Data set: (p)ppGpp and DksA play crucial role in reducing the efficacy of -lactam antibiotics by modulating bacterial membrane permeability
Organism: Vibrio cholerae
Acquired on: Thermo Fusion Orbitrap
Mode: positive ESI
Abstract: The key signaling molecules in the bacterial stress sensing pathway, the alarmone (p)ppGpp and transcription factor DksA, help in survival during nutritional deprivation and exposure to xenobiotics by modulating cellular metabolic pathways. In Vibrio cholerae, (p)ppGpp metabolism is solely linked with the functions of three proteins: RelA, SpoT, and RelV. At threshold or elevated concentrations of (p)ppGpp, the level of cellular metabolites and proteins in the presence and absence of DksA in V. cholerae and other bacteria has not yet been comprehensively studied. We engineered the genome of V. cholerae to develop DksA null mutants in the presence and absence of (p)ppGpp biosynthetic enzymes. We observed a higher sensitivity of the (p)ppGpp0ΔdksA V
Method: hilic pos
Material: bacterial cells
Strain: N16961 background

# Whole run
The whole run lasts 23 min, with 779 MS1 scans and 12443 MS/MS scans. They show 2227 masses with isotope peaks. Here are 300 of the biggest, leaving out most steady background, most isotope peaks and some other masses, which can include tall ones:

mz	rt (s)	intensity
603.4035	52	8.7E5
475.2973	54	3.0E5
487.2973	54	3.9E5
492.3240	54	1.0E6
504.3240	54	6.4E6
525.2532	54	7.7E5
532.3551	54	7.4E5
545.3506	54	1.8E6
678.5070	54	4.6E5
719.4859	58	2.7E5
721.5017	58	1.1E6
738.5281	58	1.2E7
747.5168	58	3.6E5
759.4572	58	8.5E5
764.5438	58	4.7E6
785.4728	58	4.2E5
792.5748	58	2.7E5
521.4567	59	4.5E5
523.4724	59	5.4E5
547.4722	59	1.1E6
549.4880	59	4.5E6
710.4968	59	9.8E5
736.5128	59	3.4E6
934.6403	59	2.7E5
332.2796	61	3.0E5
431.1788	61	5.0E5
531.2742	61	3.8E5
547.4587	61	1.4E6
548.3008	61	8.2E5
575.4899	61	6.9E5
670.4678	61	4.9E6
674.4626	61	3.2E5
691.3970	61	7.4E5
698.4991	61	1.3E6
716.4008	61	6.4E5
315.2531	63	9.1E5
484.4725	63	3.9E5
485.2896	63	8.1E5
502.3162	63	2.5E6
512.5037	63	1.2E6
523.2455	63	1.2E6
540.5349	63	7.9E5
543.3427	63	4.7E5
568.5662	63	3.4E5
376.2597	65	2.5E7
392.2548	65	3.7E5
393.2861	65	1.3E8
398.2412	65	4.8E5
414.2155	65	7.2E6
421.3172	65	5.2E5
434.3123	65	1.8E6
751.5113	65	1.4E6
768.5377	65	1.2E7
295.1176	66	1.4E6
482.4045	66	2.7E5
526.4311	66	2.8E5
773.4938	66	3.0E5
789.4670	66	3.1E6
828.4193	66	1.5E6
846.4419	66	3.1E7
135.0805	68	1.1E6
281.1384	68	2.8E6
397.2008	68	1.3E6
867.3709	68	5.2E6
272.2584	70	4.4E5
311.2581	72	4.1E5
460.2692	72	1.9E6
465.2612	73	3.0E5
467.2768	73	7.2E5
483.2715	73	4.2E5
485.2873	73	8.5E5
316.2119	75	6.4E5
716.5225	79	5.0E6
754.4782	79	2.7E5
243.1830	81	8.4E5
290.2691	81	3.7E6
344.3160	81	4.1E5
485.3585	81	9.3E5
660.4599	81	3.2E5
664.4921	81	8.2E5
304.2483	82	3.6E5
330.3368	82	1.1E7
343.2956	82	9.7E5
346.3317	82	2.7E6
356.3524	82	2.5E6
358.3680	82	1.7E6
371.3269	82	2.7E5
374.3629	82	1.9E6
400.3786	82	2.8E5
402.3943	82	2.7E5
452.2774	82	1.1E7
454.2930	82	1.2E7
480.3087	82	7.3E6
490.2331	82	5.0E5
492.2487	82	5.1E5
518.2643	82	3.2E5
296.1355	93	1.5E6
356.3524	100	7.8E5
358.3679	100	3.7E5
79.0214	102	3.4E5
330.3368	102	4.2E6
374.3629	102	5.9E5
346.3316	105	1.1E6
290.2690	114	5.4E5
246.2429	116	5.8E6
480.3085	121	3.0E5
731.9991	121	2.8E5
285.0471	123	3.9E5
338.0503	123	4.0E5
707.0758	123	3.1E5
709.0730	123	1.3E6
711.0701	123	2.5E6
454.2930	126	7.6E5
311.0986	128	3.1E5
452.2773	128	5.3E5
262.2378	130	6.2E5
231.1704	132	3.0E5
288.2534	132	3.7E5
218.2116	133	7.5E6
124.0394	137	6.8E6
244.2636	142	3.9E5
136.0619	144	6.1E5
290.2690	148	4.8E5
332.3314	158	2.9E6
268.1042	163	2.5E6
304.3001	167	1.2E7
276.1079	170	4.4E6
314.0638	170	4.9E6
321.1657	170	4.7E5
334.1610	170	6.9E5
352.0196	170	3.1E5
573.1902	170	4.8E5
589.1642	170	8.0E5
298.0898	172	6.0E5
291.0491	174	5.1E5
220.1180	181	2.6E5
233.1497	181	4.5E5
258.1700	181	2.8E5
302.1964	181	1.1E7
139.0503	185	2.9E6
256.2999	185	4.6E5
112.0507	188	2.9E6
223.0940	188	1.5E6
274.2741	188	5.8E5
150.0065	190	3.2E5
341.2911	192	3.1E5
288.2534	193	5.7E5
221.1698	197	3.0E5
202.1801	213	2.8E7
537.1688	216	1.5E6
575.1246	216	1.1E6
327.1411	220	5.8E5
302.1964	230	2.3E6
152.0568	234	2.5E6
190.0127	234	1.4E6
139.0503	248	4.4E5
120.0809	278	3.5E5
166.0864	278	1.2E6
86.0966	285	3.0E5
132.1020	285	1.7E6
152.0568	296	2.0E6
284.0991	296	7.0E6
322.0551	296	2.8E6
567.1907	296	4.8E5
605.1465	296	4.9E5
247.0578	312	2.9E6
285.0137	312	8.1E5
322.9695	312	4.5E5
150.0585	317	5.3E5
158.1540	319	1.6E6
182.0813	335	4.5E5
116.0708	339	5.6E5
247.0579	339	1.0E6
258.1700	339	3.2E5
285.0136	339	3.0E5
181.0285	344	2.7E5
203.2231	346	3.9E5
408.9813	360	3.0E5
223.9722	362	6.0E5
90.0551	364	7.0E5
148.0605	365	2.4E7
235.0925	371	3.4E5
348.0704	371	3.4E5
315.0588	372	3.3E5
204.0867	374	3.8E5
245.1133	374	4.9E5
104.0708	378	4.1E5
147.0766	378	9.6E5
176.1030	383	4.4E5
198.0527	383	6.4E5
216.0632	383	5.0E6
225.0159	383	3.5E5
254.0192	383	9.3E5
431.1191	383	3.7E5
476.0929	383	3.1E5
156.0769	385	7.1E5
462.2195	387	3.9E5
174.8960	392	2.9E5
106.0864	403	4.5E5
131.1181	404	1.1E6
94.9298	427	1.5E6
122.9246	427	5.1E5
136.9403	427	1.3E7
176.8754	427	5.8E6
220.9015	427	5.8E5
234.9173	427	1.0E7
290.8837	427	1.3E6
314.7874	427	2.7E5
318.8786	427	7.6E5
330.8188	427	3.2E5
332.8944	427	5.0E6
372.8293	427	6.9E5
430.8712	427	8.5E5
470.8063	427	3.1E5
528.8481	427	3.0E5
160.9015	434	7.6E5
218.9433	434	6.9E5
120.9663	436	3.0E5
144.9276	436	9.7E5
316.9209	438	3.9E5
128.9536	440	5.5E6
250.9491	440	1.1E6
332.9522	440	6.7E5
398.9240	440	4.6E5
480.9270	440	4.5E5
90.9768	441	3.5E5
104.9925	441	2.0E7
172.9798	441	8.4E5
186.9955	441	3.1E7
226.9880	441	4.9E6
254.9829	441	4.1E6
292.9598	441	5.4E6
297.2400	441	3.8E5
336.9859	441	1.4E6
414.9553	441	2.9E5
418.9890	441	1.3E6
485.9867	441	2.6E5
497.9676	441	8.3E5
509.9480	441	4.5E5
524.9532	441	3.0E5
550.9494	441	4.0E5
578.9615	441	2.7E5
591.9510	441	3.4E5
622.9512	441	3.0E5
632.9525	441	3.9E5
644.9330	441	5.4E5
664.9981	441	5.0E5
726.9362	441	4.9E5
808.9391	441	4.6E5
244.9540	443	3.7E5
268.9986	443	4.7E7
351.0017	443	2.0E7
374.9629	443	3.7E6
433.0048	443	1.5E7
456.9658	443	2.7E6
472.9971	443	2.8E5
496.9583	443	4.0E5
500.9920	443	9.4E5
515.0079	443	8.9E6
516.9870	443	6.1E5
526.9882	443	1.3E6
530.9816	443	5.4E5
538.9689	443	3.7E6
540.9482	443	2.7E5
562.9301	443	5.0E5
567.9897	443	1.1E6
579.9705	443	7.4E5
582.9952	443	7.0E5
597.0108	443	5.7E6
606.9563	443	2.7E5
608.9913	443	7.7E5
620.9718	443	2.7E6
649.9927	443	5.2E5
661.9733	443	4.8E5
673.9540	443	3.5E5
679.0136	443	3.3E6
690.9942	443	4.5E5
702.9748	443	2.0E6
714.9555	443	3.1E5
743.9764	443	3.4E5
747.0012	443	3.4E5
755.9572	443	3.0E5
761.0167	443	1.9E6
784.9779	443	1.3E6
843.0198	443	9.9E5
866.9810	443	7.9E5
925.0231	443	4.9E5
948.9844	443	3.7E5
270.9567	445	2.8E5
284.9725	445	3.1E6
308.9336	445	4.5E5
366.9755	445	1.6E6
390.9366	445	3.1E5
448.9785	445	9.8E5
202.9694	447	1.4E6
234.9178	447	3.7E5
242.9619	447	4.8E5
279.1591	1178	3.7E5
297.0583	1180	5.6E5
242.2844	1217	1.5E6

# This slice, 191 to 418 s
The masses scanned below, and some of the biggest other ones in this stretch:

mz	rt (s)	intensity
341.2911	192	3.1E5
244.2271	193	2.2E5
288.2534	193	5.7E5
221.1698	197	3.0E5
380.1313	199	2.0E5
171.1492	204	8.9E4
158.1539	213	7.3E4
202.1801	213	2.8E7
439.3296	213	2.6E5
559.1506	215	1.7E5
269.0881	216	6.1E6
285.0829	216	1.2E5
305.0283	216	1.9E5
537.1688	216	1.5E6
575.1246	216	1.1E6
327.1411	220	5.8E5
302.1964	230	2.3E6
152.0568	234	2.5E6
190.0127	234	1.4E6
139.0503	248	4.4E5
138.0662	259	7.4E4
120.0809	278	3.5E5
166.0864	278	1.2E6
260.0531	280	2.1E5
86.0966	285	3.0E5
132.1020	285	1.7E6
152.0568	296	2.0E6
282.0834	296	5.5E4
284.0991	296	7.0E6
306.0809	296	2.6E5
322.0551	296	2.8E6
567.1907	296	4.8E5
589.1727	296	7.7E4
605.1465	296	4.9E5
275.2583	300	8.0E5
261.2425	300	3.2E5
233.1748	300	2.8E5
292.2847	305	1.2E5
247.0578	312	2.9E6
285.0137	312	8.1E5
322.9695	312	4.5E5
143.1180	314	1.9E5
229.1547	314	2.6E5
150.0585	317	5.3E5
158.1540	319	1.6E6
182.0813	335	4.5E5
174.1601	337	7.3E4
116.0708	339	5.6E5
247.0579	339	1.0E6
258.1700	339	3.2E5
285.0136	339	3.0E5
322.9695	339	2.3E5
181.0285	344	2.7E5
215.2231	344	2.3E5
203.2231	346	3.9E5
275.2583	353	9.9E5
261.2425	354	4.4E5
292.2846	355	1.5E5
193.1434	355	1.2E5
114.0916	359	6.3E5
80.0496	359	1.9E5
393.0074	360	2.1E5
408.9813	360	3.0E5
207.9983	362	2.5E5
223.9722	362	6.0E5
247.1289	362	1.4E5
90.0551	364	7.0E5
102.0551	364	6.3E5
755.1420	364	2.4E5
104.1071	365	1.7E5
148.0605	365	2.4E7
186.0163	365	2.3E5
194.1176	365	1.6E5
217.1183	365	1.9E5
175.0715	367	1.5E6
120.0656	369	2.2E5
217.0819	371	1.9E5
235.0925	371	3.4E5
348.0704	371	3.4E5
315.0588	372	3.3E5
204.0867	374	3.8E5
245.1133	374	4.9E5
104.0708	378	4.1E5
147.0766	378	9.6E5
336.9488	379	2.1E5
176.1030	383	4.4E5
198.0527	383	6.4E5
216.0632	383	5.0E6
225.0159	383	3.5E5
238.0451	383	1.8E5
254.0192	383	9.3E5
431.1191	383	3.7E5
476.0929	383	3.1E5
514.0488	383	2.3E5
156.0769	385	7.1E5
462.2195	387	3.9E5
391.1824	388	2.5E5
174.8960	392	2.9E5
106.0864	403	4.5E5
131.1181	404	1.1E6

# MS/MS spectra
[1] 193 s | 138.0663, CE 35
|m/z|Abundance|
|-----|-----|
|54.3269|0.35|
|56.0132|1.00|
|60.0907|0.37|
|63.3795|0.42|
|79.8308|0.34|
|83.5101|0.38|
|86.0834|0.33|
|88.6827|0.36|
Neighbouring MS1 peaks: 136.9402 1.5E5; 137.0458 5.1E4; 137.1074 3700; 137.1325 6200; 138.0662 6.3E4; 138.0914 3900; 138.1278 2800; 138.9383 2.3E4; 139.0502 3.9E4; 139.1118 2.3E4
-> The ion is C6H8N3O+. Some main peaks are unassigned, so the spectrum may be mixed.

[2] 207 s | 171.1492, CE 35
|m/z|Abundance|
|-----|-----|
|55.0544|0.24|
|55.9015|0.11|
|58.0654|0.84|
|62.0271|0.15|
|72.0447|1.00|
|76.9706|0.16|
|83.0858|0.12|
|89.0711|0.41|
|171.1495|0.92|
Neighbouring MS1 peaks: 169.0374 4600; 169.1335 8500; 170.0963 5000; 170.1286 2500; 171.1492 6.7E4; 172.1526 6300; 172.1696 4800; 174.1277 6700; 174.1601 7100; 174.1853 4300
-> C9H19N2O+; most likely C9H18N2O as [M+H]+. No structure assigned. Confidence 0.91.
Possible structures for C9H18N2O [M+H]+ (probability):
3-Cyclohexyl-1,1-dimethylurea, CN(C)C(=O)NC1CCCCC1 42%
other 58%
Assigned peaks:
171.1495 = C9H19N2O+ precursor
89.0711 = C3H9N2O+
83.0858 = C6H11+
72.0447 = C3H6NO+
58.0654 = C3H8N+
55.0544 = C4H7+

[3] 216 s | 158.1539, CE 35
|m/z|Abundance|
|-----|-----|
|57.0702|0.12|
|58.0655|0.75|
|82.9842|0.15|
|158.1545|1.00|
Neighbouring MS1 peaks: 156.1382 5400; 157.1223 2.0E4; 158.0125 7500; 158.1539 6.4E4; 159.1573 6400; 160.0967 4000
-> The ion is C9H20NO+. Confidence 0.99.
Possible structures for C9H19NO [M+H]+ (probability):
2,2,6,6-Tetramethyl-4-piperidinol, CC1(C)CC(O)CC(C)(C)N1 47%
other 53%
Assigned peaks:
158.1545 = C9H20NO+ precursor
58.0655 = C3H8N+
57.0702 = C4H9+

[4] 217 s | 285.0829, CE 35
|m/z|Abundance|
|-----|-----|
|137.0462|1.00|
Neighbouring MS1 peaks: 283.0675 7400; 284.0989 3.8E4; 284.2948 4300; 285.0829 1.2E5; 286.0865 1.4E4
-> C10H13N4O6+; most likely C10H12N4O6 as [M+H]+. No structure assigned. Confidence 0.97. Likely class: Purine nucleosides.
Possible structures for C10H12N4O6 [M+H]+ (probability):
O=c1[nH]cnc2c1ncn2C1(O)OC(CO)C(O)C1O 25%
O=c1[nH]cnc2c1ncn2C1OC(C(O)O)C(O)C1O 7%
other 68%
Assigned peaks:
137.0462 = C5H5N4O+

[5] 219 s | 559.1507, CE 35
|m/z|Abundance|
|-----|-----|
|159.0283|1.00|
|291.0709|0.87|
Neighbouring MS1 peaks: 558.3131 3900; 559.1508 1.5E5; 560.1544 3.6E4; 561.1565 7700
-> The ion is C20H24N8NaO10+. This ion alone may not settle the call. Confidence 0.96.
Assigned peaks:
159.0283 = C5H4N4NaO+

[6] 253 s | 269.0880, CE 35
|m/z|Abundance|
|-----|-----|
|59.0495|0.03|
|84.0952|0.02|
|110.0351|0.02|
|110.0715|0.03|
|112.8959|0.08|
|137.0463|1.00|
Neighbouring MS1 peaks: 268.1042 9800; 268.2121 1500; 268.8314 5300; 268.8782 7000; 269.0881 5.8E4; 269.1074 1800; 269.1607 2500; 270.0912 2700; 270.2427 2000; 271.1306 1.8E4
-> Likely Inosine, O=c1nc[nH]c2c1ncn2C1OC(CO)C(O)C1O (C10H12N4O5, [M+H]+). Confidence 0.86.
Possible structures for C10H12N4O5 [M+H]+ (probability):
Inosine, O=c1nc[nH]c2c1ncn2C1OC(CO)C(O)C1O 86%
other 14%
Assigned peaks:
137.0463 = C5H5N4O+ (*n1cnc2c(=O)nc[nH]c21)

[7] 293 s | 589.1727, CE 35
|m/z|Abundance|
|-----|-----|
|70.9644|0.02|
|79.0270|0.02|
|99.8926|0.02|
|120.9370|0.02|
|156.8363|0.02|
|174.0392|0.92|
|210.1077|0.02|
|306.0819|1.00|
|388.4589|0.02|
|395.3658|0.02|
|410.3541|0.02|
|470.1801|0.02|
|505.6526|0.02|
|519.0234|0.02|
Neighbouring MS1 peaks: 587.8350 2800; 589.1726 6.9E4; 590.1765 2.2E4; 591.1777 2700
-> [2M+Na]+ of C10H13N5O5; a weak lead is Guanosine, Nc1nc2c(ncn2C2OC(CO)C(O)C2O)c(=O)[nH]1 or something close to it. This ion alone may not settle the call. Confidence 0.51.
Assigned peaks:
174.0392 = C5H5N5NaO+

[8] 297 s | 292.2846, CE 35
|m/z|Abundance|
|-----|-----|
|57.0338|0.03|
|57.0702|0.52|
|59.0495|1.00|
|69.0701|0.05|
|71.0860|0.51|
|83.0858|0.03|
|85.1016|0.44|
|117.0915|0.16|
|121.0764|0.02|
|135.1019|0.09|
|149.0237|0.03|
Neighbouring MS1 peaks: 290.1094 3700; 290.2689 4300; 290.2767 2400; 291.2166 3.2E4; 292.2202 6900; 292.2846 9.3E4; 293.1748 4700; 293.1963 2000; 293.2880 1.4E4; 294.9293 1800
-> C16H38NO3+; most likely C16H34O3 as [M+NH4]+. No structure assigned. Confidence 0.95.
Assigned peaks:
135.1019 = C6H15O3+
117.0915 = C6H13O2+
85.1016 = C6H13+
71.0860 = C5H11+
69.0701 = C5H9+
59.0495 = C3H7O+
57.0702 = C4H9+

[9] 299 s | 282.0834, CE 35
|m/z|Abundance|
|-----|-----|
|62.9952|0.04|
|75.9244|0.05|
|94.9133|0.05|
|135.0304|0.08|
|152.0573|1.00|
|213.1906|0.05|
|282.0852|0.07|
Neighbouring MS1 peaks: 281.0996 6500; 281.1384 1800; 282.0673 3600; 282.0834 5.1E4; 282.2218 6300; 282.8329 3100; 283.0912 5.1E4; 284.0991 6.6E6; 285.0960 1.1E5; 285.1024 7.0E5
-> Ion formula probably C10H12N5O5+. Confidence 0.81.
Possible structures for C10H11N5O5 [M+H]+ (probability):
Nc1nc2c(ncn2C(C=O)OC(C=O)CO)c(=O)[nH]1 26%
Nc1nc2c(ncn2C2OC(C=O)C(O)C2O)c(=O)[nH]1 6%
Nc1nc2c(ncn2C2OC(CO)C(O)C2=O)c(=O)[nH]1 5%
Nc1nc2c(ncn2C2OC3C(O)C3(O)C2O)c(=O)[nH]1 4%
other 59%
Assigned peaks:
282.0852 = C10H12N5O5+ precursor
152.0573 = C5H6N5O+

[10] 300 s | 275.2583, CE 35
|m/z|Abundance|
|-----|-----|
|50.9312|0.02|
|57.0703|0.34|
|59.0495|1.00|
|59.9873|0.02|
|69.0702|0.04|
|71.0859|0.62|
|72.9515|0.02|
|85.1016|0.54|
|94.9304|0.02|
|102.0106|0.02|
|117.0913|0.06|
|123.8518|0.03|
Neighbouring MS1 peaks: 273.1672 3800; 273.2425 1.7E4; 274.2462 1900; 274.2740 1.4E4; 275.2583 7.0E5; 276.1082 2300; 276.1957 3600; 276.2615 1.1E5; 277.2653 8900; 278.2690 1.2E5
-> C16H35O3+; most likely C16H34O3 as [M+H]+. No structure assigned. Confidence 0.99.
Possible structures for C16H34O3 [M+H]+ (probability):
1-(1-decoxypropan-2-yloxy)propan-2-ol, CCCCCCCCCCOCC(C)OCC(C)O 11%
CC(C)CCCC(C)CCOCC(C)OCC(C)O (in silico) 8%
other 81%
Assigned peaks:
117.0913 = C6H13O2+
85.1016 = C6H13+
71.0859 = C5H11+
59.0495 = C3H7O+
57.0703 = C4H9+

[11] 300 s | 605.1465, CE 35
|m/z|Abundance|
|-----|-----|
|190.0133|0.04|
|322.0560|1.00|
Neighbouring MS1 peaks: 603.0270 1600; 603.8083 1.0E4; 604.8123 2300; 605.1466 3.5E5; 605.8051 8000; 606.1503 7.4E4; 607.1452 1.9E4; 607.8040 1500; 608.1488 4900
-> Appears at about the same time as scan 7, and the two masses fit one molecule, C10H13N5O5, as [2M+Na]+ there and [2M+K]+ here. The ion is then C20H26KN10O10+.
Assigned peaks:
190.0133 = C5H5KN5O+

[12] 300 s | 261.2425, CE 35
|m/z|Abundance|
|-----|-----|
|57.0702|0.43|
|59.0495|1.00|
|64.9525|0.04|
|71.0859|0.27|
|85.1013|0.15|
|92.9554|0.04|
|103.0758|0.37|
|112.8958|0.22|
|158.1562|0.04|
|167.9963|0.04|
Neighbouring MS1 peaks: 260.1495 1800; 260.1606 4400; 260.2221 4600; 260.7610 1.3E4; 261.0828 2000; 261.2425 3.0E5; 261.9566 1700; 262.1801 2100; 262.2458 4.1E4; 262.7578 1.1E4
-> C15H33O3+; most likely C15H32O3 as [M+H]+. No structure assigned. Confidence 0.97. Likely class: Organooxygen compounds.
Possible structures for C15H32O3 [M+H]+ (probability):
1-[2-(2-methoxyethoxy)ethoxy]decane, CCCCCCCCCCOCCOCCOC 45%
other 55%
Assigned peaks:
103.0758 = C5H11O2+
85.1013 = C6H13+
71.0859 = C5H11+
59.0495 = C3H7O+
57.0702 = C4H9+

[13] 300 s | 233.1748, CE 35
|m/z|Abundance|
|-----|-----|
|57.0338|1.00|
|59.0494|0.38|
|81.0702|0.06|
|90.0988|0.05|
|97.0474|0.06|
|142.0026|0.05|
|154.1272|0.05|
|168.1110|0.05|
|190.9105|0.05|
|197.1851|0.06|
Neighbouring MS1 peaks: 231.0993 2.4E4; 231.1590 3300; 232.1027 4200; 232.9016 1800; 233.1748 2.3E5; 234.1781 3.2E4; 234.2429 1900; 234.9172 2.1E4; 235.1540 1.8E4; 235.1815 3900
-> The ion is C12H25O4+. Confidence 0.98.
Possible structures (probability):
C=CCOCC(C)OCC(C)OCC(C)O as [M+H]+ 5%
Tetrapropylene glycol, CC(O)COC(C)COC(C)COC(C)CO as [M+H-H2O]+ 5%
other 90%
Assigned peaks:
81.0702 = C6H9+
59.0494 = C3H7O+
57.0338 = C3H5O+

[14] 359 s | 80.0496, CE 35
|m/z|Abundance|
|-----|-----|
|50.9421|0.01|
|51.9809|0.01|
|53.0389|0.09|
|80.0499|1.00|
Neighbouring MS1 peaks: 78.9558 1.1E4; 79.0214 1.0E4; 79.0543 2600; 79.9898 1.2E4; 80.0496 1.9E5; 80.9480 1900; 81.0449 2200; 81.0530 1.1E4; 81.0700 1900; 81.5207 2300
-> The ion is C5H6N+. Confidence 1.00.
Assigned peaks:
80.0499 = C5H6N+ precursor
53.0389 = C4H5+

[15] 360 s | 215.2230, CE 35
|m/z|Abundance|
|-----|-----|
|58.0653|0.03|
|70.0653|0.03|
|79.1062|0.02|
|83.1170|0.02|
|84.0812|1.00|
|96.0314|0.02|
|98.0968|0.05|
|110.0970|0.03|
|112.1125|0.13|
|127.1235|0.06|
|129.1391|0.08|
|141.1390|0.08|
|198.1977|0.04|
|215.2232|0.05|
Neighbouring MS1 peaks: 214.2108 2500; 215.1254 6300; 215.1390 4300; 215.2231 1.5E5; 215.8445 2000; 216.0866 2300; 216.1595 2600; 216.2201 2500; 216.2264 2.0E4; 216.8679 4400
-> C11H27N4+; most likely C11H26N4 as [M+H]+. No structure assigned. Confidence 0.98.
Possible structures for C11H26N4 [M+H]+ (probability):
C=NCCCNCCCCNCCCN 23%
1,4,8,12-tetrazacyclopentadecane, C1CNCCCNCCNCCCNC1 6%
1,4,7,11-tetrazacyclopentadecane, C1CCNCCNCCNCCCNC1 4%
other 67%
Assigned peaks:
215.2232 = C11H27N4+ precursor
198.1977 = C11H24N3+
141.1390 = C8H17N2+
129.1391 = C7H17N2+
127.1235 = C7H15N2+
112.1125 = C7H14N+
98.0968 = C6H12N+
84.0812 = C5H10N+

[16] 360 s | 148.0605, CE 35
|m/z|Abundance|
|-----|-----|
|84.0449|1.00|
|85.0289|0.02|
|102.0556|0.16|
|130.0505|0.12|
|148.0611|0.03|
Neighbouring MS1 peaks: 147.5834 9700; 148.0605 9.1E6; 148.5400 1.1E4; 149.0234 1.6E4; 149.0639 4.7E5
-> glutamic acid, NC(CCC(=O)O)C(=O)O; C5H9NO4, [M+H]+. No standard was run. Confidence 0.94. Likely class: Carboxylic acids and derivatives.
Possible structures for C5H9NO4 [M+H]+ (probability):
glutamic acid, NC(CCC(=O)O)C(=O)O 94%
other 6%
Assigned peaks:
148.0611 = C5H10NO4+ precursor
130.0505 = C5H8NO3+
102.0556 = C4H8NO2+
84.0449 = C4H6NO+

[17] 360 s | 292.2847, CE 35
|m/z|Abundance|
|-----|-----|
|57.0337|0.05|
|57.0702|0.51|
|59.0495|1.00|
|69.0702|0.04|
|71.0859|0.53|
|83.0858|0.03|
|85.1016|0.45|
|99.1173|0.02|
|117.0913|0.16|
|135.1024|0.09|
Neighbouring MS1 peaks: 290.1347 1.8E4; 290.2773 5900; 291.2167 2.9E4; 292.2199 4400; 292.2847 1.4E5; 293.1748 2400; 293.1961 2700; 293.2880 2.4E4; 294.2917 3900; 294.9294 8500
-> C16H38NO3+; most likely C16H34O3 as [M+NH4]+. No structure assigned. Confidence 0.95.
Assigned peaks:
135.1024 = C6H15O3+
117.0913 = C6H13O2+
85.1016 = C6H13+
71.0859 = C5H11+
59.0495 = C3H7O+
57.0702 = C4H9+
57.0337 = C3H5O+

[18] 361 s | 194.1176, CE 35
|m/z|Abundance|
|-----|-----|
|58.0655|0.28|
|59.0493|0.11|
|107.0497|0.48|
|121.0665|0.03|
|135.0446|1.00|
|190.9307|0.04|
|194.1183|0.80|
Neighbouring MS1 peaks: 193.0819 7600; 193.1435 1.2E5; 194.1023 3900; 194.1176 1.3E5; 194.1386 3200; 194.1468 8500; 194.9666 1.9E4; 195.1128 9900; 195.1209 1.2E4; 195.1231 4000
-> C11H16NO2+; most likely C11H16NO2 as [M]+. No structure assigned. Confidence 0.87.
Possible structures for C11H16NO2 [M]+ (probability):
(4-carboxyphenyl)methyl-trimethylazanium, C[N+](C)(C)Cc1ccc(C(=O)O)cc1 56%
(3-carboxyphenyl)methyl-trimethylazanium, C[N+](C)(C)Cc1cccc(C(=O)O)c1 6%
other 38%
Assigned peaks:
194.1183 = C11H16NO2+ precursor
135.0446 = C8H7O2+
107.0497 = C7H7O+
59.0493 = C3H7O+
58.0655 = C3H8N+

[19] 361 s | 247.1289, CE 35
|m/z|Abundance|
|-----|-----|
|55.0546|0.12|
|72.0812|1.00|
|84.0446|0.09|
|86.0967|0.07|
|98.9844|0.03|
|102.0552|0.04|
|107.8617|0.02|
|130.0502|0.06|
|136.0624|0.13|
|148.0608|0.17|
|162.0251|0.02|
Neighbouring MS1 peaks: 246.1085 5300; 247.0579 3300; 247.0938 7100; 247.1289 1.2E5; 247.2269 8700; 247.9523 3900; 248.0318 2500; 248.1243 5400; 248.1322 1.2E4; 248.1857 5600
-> Putatively Val-Glu (C10H18N2O5, [M+H]+): C(=O)(O)CCC(NC(=O)C(N)C(C)C)C(=O)O. Compound class: Organic acids and derivatives > Carboxylic acids and derivatives.
Assigned peaks:
148.0608 = C5H10NO4+ (*NC(CCC(=O)O)C(=O)O)
130.0502 = C5H8NO3+
102.0552 = C4H8NO2+
84.0446 = C4H6NO+
72.0812 = C4H10N+ valine immonium
55.0546 = C4H7+

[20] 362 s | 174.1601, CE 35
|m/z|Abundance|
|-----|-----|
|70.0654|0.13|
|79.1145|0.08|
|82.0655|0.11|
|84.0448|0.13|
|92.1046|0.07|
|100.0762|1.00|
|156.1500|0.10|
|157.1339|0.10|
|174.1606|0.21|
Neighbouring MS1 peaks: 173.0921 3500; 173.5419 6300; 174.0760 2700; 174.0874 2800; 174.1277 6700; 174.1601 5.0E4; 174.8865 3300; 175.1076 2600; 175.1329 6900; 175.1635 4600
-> C8H20N3O+; most likely C8H19N3O as [M+H]+. No structure assigned. Confidence 0.96. Likely class: Carboxylic acids and derivatives.
Possible structures for C8H19N3O [M+H]+ (probability):
N-[3-(3-aminopropylamino)propyl]acetamide, CC(=O)NCCCNCCCN 21%
N,N-bis(3-aminopropyl)acetamide, CC(=O)N(CCCN)CCCN 8%
other 71%
Assigned peaks:
174.1606 = C8H20N3O+ precursor
157.1339 = C8H17N2O+
156.1500 = C8H18N3+
100.0762 = C5H10NO+
84.0448 = C4H6NO+
82.0655 = C5H8N+
70.0654 = C4H8N+

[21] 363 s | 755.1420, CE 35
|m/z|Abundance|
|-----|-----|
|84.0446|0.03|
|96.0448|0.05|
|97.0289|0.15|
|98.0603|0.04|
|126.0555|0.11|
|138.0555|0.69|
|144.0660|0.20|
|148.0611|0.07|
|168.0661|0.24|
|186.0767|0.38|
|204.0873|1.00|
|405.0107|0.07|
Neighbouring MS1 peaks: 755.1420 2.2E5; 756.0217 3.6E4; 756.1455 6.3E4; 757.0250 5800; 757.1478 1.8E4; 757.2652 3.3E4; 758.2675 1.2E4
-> Formula only (level 4): C22H34N4O23S, [M+H]+.
Assigned peaks:
204.0873 = C8H14NO5+
186.0767 = C8H12NO4+
168.0661 = C8H10NO3+
148.0611 = C5H10NO4+
144.0660 = C6H10NO3+
138.0555 = C7H8NO2+
126.0555 = C6H8NO2+
98.0603 = C5H8NO+
97.0289 = C5H5O2+
96.0448 = C5H6NO+

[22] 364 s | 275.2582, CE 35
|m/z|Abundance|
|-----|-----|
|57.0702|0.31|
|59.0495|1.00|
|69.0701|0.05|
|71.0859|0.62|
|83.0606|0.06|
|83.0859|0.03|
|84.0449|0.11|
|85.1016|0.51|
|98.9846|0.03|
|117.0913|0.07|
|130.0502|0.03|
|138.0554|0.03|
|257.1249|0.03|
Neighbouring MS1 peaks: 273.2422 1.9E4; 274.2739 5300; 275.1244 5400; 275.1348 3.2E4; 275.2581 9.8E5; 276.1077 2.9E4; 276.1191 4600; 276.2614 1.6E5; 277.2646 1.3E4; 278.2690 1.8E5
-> C16H35O3+; most likely C16H34O3 as [M+H]+. No structure assigned. Confidence 0.98.
Possible structures for C16H34O3 [M+H]+ (probability):
1-(1-decoxypropan-2-yloxy)propan-2-ol, CCCCCCCCCCOCC(C)OCC(C)O 11%
CC(C)CCCC(C)CCOCC(C)OCC(C)O (in silico) 8%
other 81%
Assigned peaks:
117.0913 = C6H13O2+
85.1016 = C6H13+
71.0859 = C5H11+
69.0701 = C5H9+
59.0495 = C3H7O+
57.0702 = C4H9+

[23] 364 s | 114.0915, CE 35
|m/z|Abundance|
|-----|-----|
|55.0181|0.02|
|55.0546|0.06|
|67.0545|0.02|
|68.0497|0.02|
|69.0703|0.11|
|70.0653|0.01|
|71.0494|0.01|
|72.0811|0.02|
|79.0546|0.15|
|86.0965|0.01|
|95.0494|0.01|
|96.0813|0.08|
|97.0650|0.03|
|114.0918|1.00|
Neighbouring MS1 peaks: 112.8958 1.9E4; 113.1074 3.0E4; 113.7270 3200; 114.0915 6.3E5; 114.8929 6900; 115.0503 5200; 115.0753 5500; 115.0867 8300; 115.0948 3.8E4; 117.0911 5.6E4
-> The ion is C6H12NO+. Confidence 1.00.
Assigned peaks:
114.0918 = C6H12NO+ precursor
97.0650 = C6H9O+
96.0813 = C6H10N+
86.0965 = C5H12N+
79.0546 = C6H7+
72.0811 = C4H10N+
71.0494 = C4H7O+
70.0653 = C4H8N+
69.0703 = C5H9+
68.0497 = C4H6N+
67.0545 = C5H7+
55.0546 = C4H7+
55.0181 = C3H3O+

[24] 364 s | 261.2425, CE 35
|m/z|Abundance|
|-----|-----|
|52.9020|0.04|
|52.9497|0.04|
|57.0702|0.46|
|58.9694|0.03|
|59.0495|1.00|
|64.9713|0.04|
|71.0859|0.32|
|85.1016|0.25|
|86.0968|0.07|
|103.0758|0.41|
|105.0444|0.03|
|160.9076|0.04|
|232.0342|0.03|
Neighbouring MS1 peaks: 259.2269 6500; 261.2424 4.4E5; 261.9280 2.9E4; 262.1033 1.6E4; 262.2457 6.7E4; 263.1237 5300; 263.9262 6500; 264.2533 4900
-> C15H33O3+; most likely C15H32O3 as [M+H]+. No structure assigned. Confidence 0.96. Likely class: Organooxygen compounds.
Possible structures for C15H32O3 [M+H]+ (probability):
1-[2-(2-methoxyethoxy)ethoxy]decane, CCCCCCCCCCOCCOCCOC 45%
other 55%
Assigned peaks:
103.0758 = C5H11O2+
85.1016 = C6H13+
71.0859 = C5H11+
59.0495 = C3H7O+
57.0702 = C4H9+

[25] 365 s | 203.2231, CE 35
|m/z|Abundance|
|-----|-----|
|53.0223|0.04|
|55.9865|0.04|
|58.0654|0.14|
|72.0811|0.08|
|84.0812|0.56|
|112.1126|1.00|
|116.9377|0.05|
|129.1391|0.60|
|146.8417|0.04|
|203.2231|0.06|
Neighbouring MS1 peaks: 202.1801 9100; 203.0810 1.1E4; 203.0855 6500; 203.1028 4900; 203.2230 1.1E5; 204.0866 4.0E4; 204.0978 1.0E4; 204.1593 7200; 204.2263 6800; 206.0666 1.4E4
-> Spermine, C10H26N4, [M+H]+, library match (level 2). SMILES NCCCNCCCCNCCCN. (Organic nitrogen compounds / Organonitrogen compounds).
Assigned peaks:
203.2231 = C10H27N4+ precursor
129.1391 = C7H17N2+ (*CCCCNCCCN)
84.0812 = C5H10N+
72.0811 = C4H10N+
58.0654 = C3H8N+

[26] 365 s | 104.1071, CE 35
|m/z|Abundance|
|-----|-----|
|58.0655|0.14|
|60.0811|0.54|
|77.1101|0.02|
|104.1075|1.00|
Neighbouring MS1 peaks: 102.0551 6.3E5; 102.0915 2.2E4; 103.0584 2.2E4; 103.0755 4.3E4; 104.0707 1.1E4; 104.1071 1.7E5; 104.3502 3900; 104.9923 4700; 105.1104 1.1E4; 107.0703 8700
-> The ion is C5H14NO+. Confidence 1.00. Likely class: Organonitrogen compounds.
Assigned peaks:
104.1075 = C5H14NO+ precursor
60.0811 = C3H10N+
58.0655 = C3H8N+

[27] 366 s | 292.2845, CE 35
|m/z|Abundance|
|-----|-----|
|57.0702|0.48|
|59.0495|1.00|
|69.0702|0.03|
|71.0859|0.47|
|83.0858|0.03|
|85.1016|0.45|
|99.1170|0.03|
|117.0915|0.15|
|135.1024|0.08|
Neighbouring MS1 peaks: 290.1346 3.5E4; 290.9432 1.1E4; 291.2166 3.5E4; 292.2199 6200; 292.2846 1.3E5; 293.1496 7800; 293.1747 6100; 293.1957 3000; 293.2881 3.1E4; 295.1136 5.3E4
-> C16H38NO3+; most likely C16H34O3 as [M+NH4]+. No structure assigned. Confidence 0.95.
Assigned peaks:
135.1024 = C6H15O3+
117.0915 = C6H13O2+
85.1016 = C6H13+
71.0859 = C5H11+
59.0495 = C3H7O+
57.0702 = C4H9+

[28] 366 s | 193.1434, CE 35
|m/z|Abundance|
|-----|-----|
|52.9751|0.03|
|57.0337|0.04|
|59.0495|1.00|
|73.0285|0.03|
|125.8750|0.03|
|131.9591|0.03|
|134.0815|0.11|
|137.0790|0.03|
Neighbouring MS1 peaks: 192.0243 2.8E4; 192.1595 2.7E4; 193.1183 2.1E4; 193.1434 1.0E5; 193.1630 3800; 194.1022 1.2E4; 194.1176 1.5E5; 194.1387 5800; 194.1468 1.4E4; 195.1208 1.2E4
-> C9H21O4+; most likely C9H20O4 as [M+H]+. No structure assigned. Confidence 0.94.
Possible structures for C9H20O4 [M+H]+ (probability):
2-[2-(2-hydroxypropoxy)propoxy]propan-1-ol, CC(O)COC(C)COC(C)CO 15%
3-[3-(3-hydroxypropoxy)propoxy]propan-1-ol, OCCCOCCCOCCCO 7%
1-[2-(2-hydroxypropoxy)propoxy]propan-2-ol, CC(O)COCC(C)OCC(C)O 4%
other 74%
Assigned peaks:
59.0495 = C3H7O+
57.0337 = C3H5O+

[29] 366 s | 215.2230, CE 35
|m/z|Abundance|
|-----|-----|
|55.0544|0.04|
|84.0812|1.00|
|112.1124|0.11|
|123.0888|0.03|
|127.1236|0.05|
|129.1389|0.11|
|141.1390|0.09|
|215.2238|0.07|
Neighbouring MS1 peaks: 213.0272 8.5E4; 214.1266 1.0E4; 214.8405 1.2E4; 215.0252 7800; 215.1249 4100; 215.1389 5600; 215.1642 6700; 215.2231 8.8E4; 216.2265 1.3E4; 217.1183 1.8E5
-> C11H27N4+; most likely C11H26N4 as [M+H]+. No structure assigned. Confidence 0.97.
Possible structures for C11H26N4 [M+H]+ (probability):
C=NCCCNCCCCNCCCN 23%
1,4,8,12-tetrazacyclopentadecane, C1CNCCCNCCNCCCNC1 6%
1,4,7,11-tetrazacyclopentadecane, C1CCNCCNCCNCCCNC1 4%
other 67%
Assigned peaks:
215.2238 = C11H27N4+ precursor
141.1390 = C8H17N2+
129.1389 = C7H17N2+
127.1236 = C7H15N2+
112.1124 = C7H14N+
84.0812 = C5H10N+
55.0544 = C4H7+

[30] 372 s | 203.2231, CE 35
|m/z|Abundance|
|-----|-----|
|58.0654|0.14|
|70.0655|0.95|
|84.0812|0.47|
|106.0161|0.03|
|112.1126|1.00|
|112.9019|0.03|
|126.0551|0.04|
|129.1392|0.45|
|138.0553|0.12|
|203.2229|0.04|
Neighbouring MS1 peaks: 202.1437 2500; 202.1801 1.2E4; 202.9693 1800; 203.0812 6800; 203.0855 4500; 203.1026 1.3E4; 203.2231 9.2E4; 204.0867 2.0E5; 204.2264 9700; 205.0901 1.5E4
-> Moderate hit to Spermine, NCCCNCCCCNCCCN; C10H26N4 as [M+H]+. The formula is firmer than the structure.
Assigned peaks:
203.2229 = C10H27N4+ precursor
129.1392 = C7H17N2+
84.0812 = C5H10N+
70.0655 = C4H8N+
58.0654 = C3H8N+

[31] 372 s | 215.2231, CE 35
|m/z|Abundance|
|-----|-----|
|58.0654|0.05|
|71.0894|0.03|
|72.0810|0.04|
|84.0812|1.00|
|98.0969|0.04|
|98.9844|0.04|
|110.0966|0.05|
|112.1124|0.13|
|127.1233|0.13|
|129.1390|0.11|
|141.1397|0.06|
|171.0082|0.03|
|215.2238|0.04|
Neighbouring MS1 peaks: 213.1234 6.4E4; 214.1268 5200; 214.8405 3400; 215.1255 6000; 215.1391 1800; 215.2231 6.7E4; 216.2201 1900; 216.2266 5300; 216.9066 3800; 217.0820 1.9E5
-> C11H27N4+; most likely C11H26N4 as [M+H]+. No structure assigned. Confidence 0.98. Likely class: Organonitrogen compounds.
Possible structures for C11H26N4 [M+H]+ (probability):
C=NCCCNCCCCNCCCN 23%
1,4,8,12-tetrazacyclopentadecane, C1CNCCCNCCNCCCNC1 6%
1,4,7,11-tetrazacyclopentadecane, C1CCNCCNCCNCCCNC1 4%
other 67%
Assigned peaks:
215.2238 = C11H27N4+ precursor
141.1397 = C8H17N2+
129.1390 = C7H17N2+
127.1233 = C7H15N2+
112.1124 = C7H14N+
110.0966 = C7H12N+
98.0969 = C6H12N+
84.0812 = C5H10N+
72.0810 = C4H10N+
58.0654 = C3H8N+

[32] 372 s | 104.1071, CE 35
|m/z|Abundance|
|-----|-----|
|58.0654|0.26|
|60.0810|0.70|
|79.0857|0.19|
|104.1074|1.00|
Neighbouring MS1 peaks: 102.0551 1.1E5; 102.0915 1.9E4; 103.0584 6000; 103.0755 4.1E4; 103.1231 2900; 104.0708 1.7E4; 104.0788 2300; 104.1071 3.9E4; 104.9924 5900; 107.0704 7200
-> The ion is C5H14NO+. Confidence 1.00.
Assigned peaks:
104.1074 = C5H14NO+ precursor
60.0810 = C3H10N+
58.0654 = C3H8N+

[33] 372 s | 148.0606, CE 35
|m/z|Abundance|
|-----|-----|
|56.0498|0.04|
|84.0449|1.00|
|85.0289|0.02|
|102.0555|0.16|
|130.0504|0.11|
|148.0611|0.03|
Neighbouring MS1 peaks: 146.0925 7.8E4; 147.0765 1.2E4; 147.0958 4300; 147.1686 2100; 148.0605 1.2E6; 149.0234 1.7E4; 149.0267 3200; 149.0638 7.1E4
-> Putatively glutamic acid (C5H9NO4, [M+H]+): NC(CCC(=O)O)C(=O)O. (Organic acids and derivatives / Carboxylic acids and derivatives).
Assigned peaks:
148.0611 = C5H10NO4+ precursor
130.0504 = C5H8NO3+
102.0555 = C4H8NO2+
85.0289 = C4H5O2+
84.0449 = C4H6NO+
56.0498 = C3H6N+

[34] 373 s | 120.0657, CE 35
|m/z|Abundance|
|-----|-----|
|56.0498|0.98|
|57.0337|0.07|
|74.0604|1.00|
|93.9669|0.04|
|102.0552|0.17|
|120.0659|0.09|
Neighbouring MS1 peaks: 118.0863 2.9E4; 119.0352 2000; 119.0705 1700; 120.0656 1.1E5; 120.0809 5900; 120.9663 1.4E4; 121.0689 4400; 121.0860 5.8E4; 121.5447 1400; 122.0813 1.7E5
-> C4H10NO3+; most likely C4H9NO3 as [M+H]+. No structure assigned. Confidence 1.00. Likely class: Carboxylic acids and derivatives.
Possible structures for C4H9NO3 [M+H]+ (probability):
threonine, CC(O)C(N)C(=O)O 16%
other 84%
Assigned peaks:
120.0659 = C4H10NO3+ precursor
102.0552 = C4H8NO2+
74.0604 = C3H8NO+
57.0337 = C3H5O+
56.0498 = C3H6N+

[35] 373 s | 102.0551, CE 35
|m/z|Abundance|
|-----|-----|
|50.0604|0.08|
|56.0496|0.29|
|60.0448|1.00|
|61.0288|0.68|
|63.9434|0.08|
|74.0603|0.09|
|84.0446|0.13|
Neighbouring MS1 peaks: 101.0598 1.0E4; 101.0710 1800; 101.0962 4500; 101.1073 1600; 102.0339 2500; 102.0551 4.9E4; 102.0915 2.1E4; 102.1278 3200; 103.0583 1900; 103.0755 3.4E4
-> This mass peaks at the same time as that of scan 16, which has this ion among its fragments, so it may be a piece broken off in the ion source. Without that clue: The ion is C4H8NO2+. May be an in-source fragment. Confidence 1.00.
Assigned peaks:
84.0446 = C4H6NO+
74.0603 = C3H8NO+
61.0288 = C2H5O2+
60.0448 = C2H6NO+
56.0496 = C3H6N+

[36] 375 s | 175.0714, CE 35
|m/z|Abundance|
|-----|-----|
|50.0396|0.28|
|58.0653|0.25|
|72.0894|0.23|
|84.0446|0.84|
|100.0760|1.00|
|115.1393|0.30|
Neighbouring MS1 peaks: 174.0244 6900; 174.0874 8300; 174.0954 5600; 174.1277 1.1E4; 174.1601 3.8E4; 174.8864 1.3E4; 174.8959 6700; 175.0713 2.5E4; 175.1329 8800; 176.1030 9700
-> The ion is C6H11N2O4+. Confidence 0.92.
Assigned peaks:
100.0760 = C5H10NO+
84.0446 = C4H6NO+
58.0653 = C3H8N+

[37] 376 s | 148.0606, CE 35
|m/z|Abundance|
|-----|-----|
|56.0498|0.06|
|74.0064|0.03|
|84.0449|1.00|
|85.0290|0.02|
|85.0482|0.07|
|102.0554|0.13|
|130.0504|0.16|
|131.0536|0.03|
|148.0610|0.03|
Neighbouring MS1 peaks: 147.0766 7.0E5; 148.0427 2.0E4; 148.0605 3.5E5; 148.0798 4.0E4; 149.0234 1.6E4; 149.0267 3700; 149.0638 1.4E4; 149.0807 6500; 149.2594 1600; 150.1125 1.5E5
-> Neutral formula C5H9NO4 ([M+H]+); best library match glutamic acid, SMILES NC(CCC(=O)O)C(=O)O.
Assigned peaks:
148.0610 = C5H10NO4+ precursor
130.0504 = C5H8NO3+
102.0554 = C4H8NO2+
85.0290 = C4H5O2+
84.0449 = C4H6NO+
56.0498 = C3H6N+

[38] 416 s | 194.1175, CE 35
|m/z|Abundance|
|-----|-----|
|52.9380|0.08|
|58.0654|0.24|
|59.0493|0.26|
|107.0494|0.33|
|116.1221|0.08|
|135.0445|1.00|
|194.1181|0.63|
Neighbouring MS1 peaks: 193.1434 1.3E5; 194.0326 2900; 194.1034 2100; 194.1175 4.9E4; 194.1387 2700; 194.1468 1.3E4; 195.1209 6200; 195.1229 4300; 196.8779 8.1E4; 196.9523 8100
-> C11H16NO2+; most likely C11H16NO2 as [M]+. No structure assigned. Confidence 0.85.
Possible structures for C11H16NO2 [M]+ (probability):
(4-carboxyphenyl)methyl-trimethylazanium, C[N+](C)(C)Cc1ccc(C(=O)O)cc1 56%
(3-carboxyphenyl)methyl-trimethylazanium, C[N+](C)(C)Cc1cccc(C(=O)O)c1 6%
other 38%
Assigned peaks:
194.1181 = C11H16NO2+ precursor
135.0445 = C8H7O2+
107.0494 = C7H7O+
59.0493 = C3H7O+
58.0654 = C3H8N+

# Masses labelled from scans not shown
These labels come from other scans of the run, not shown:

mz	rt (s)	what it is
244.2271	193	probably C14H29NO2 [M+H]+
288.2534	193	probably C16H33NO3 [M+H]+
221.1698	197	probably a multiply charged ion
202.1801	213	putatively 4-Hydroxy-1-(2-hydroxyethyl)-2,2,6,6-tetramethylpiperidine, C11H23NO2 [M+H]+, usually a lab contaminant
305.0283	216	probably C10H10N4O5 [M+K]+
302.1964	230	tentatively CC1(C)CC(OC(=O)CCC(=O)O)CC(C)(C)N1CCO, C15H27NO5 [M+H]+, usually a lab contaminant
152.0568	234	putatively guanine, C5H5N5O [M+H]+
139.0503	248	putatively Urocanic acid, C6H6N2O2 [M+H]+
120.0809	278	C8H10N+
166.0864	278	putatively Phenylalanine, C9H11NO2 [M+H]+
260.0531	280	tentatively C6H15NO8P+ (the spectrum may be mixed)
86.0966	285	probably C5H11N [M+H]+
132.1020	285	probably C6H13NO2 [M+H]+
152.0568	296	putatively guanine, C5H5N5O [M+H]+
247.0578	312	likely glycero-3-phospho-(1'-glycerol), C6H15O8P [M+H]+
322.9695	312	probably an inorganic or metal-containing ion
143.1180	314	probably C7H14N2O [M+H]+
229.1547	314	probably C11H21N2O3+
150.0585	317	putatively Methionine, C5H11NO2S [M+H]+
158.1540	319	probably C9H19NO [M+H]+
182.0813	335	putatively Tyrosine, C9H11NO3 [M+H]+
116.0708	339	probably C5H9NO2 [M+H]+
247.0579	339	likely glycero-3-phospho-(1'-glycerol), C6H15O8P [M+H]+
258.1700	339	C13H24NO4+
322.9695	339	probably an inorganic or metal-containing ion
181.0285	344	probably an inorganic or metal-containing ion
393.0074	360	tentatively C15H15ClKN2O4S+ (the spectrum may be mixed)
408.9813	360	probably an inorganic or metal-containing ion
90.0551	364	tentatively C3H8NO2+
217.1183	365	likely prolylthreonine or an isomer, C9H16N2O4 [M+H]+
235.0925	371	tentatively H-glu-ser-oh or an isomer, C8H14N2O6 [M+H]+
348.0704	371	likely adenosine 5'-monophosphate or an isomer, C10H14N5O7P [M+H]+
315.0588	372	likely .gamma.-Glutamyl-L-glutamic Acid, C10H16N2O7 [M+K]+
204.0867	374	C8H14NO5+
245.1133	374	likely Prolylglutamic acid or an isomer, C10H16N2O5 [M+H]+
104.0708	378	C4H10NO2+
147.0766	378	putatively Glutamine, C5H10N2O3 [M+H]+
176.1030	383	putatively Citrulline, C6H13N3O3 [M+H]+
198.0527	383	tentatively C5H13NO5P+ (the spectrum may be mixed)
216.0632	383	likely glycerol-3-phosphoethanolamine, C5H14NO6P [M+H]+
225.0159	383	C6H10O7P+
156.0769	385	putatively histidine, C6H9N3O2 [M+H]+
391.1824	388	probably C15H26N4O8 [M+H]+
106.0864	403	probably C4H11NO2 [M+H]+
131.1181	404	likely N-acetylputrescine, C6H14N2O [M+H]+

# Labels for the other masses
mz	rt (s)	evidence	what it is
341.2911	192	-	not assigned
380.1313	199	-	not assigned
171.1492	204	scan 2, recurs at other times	probably C9H18N2O [M+H]+ (perhaps background, or a peak's tail)
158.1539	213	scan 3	C9H20NO+
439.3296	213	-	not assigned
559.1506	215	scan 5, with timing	probably [2M+Na]+ of the molecule that gives 269.0881 (likely Inosine)
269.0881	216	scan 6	likely Inosine, C10H12N4O5 [M+H]+
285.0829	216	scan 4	probably C10H12N4O6 [M+H]+
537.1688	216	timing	probably [2M+H]+ of the molecule that gives 269.0881 (likely Inosine)
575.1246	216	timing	probably [2M+K]+ of the molecule that gives 269.0881 (likely Inosine)
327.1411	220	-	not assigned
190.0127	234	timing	probably [M+K]+ of the molecule that gives 152.0568 (putatively guanine)
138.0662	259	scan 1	probably C6H8N3O+ (the spectrum may be mixed)
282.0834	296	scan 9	tentatively C10H12N5O5+
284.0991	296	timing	probably [M+H]+ of the molecule that gives 589.1727 (tentatively Guanosine or an isomer)
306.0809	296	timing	probably [M+Na]+ of the molecule that gives 589.1727 (tentatively Guanosine or an isomer)
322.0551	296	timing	probably [M+K]+ of the molecule that gives 589.1727 (tentatively Guanosine or an isomer)
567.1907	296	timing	probably [2M+H]+ of the molecule that gives 589.1727 (tentatively Guanosine or an isomer)
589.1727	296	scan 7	tentatively Guanosine or an isomer, C10H13N5O5 [2M+Na]+
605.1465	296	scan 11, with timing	probably [2M+K]+ of the molecule that gives 589.1727 (tentatively Guanosine or an isomer)
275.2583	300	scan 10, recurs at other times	probably C16H34O3 [M+H]+ (perhaps background, or a peak's tail)
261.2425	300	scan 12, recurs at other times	probably C15H32O3 [M+H]+ (perhaps background, or a peak's tail)
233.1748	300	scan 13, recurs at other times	C12H25O4+ (perhaps background, or a peak's tail)
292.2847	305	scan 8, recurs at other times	probably C16H34O3 [M+NH4]+ (perhaps background, or a peak's tail)
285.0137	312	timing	probably [M+K]+ of the molecule that gives 247.0578 (likely glycero-3-phospho-(1'-glycerol))
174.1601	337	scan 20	probably C8H19N3O [M+H]+
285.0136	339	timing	probably [M+K]+ of the molecule that gives 247.0579 (likely glycero-3-phospho-(1'-glycerol))
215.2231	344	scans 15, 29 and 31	probably C11H26N4 [M+H]+
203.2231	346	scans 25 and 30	putatively Spermine, C10H26N4 [M+H]+
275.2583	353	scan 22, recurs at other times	probably C16H34O3 [M+H]+ (perhaps background, or a peak's tail)
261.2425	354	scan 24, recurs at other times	probably C15H32O3 [M+H]+ (perhaps background, or a peak's tail)
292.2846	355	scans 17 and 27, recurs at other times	probably C16H34O3 [M+NH4]+ (perhaps background, or a peak's tail)
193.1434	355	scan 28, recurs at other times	probably C9H20O4 [M+H]+ (perhaps background, or a peak's tail)
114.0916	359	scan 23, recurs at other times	C6H12NO+ (perhaps background, or a peak's tail)
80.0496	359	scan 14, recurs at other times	C5H6N+ (perhaps background, or a peak's tail)
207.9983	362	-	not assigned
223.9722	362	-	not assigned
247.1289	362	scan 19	putatively Val-Glu, C10H18N2O5 [M+H]+
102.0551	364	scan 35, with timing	C4H8NO2+, probably an in-source fragment of the molecule that gives 148.0605 (glutamic acid)
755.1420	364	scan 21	probably C22H34N4O23S [M+H]+
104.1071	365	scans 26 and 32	C5H14NO+
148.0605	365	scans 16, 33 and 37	glutamic acid, C5H9NO4 [M+H]+
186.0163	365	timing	probably [M+K]+ of the molecule that gives 148.0605 (glutamic acid)
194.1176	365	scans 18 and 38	probably C11H16NO2 [M]+
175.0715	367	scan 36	C6H11N2O4+
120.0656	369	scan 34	probably C4H9NO3 [M+H]+
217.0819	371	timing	probably [M+H-H2O]+ of the molecule that gives 235.0925 (tentatively H-glu-ser-oh or an isomer)
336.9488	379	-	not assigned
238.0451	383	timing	probably [M+Na]+ of the molecule that gives 216.0632 (likely glycerol-3-phosphoethanolamine)
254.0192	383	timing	probably [M+K]+ of the molecule that gives 216.0632 (likely glycerol-3-phosphoethanolamine)
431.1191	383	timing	probably [2M+H]+ of the molecule that gives 216.0632 (likely glycerol-3-phosphoethanolamine)
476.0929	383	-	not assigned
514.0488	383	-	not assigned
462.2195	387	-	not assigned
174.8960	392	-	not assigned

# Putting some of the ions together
- At 216 s, 4 masses probably come from one molecule, likely Inosine (C10H12N4O5): 269.0881 [M+H]+, 537.1688 [2M+H]+, 559.1506 [2M+Na]+ and 575.1246 [2M+K]+.
- At 234 s, 2 masses probably come from one molecule, putatively guanine (C5H5N5O): 152.0568 [M+H]+ and 190.0127 [M+K]+.
- At 296 s, 6 masses probably come from one molecule, tentatively Guanosine or an isomer (C10H13N5O5): 589.1727 [2M+Na]+, 284.0991 [M+H]+, 306.0809 [M+Na]+, 322.0551 [M+K]+, 567.1907 [2M+H]+ and 605.1465 [2M+K]+.
- At 312 s, 2 masses probably come from one molecule, likely glycero-3-phospho-(1'-glycerol) (C6H15O8P): 247.0578 [M+H]+ and 285.0137 [M+K]+.
- At 339 s, 2 masses probably come from one molecule, likely glycero-3-phospho-(1'-glycerol) (C6H15O8P): 247.0579 [M+H]+ and 285.0136 [M+K]+.
- At 365 s, 3 masses probably come from one molecule, glutamic acid (C5H9NO4): 148.0605 [M+H]+, 186.0163 [M+K]+ and 102.0551 fragment.
- At 371 s, 2 masses probably come from one molecule, tentatively H-glu-ser-oh or an isomer (C8H14N2O6): 235.0925 [M+H]+ and 217.0819 [M+H-H2O]+.
- At 383 s, 4 masses probably come from one molecule, likely glycerol-3-phosphoethanolamine (C5H14NO6P): 216.0632 [M+H]+, 238.0451 [M+Na]+, 254.0192 [M+K]+ and 431.1191 [2M+H]+.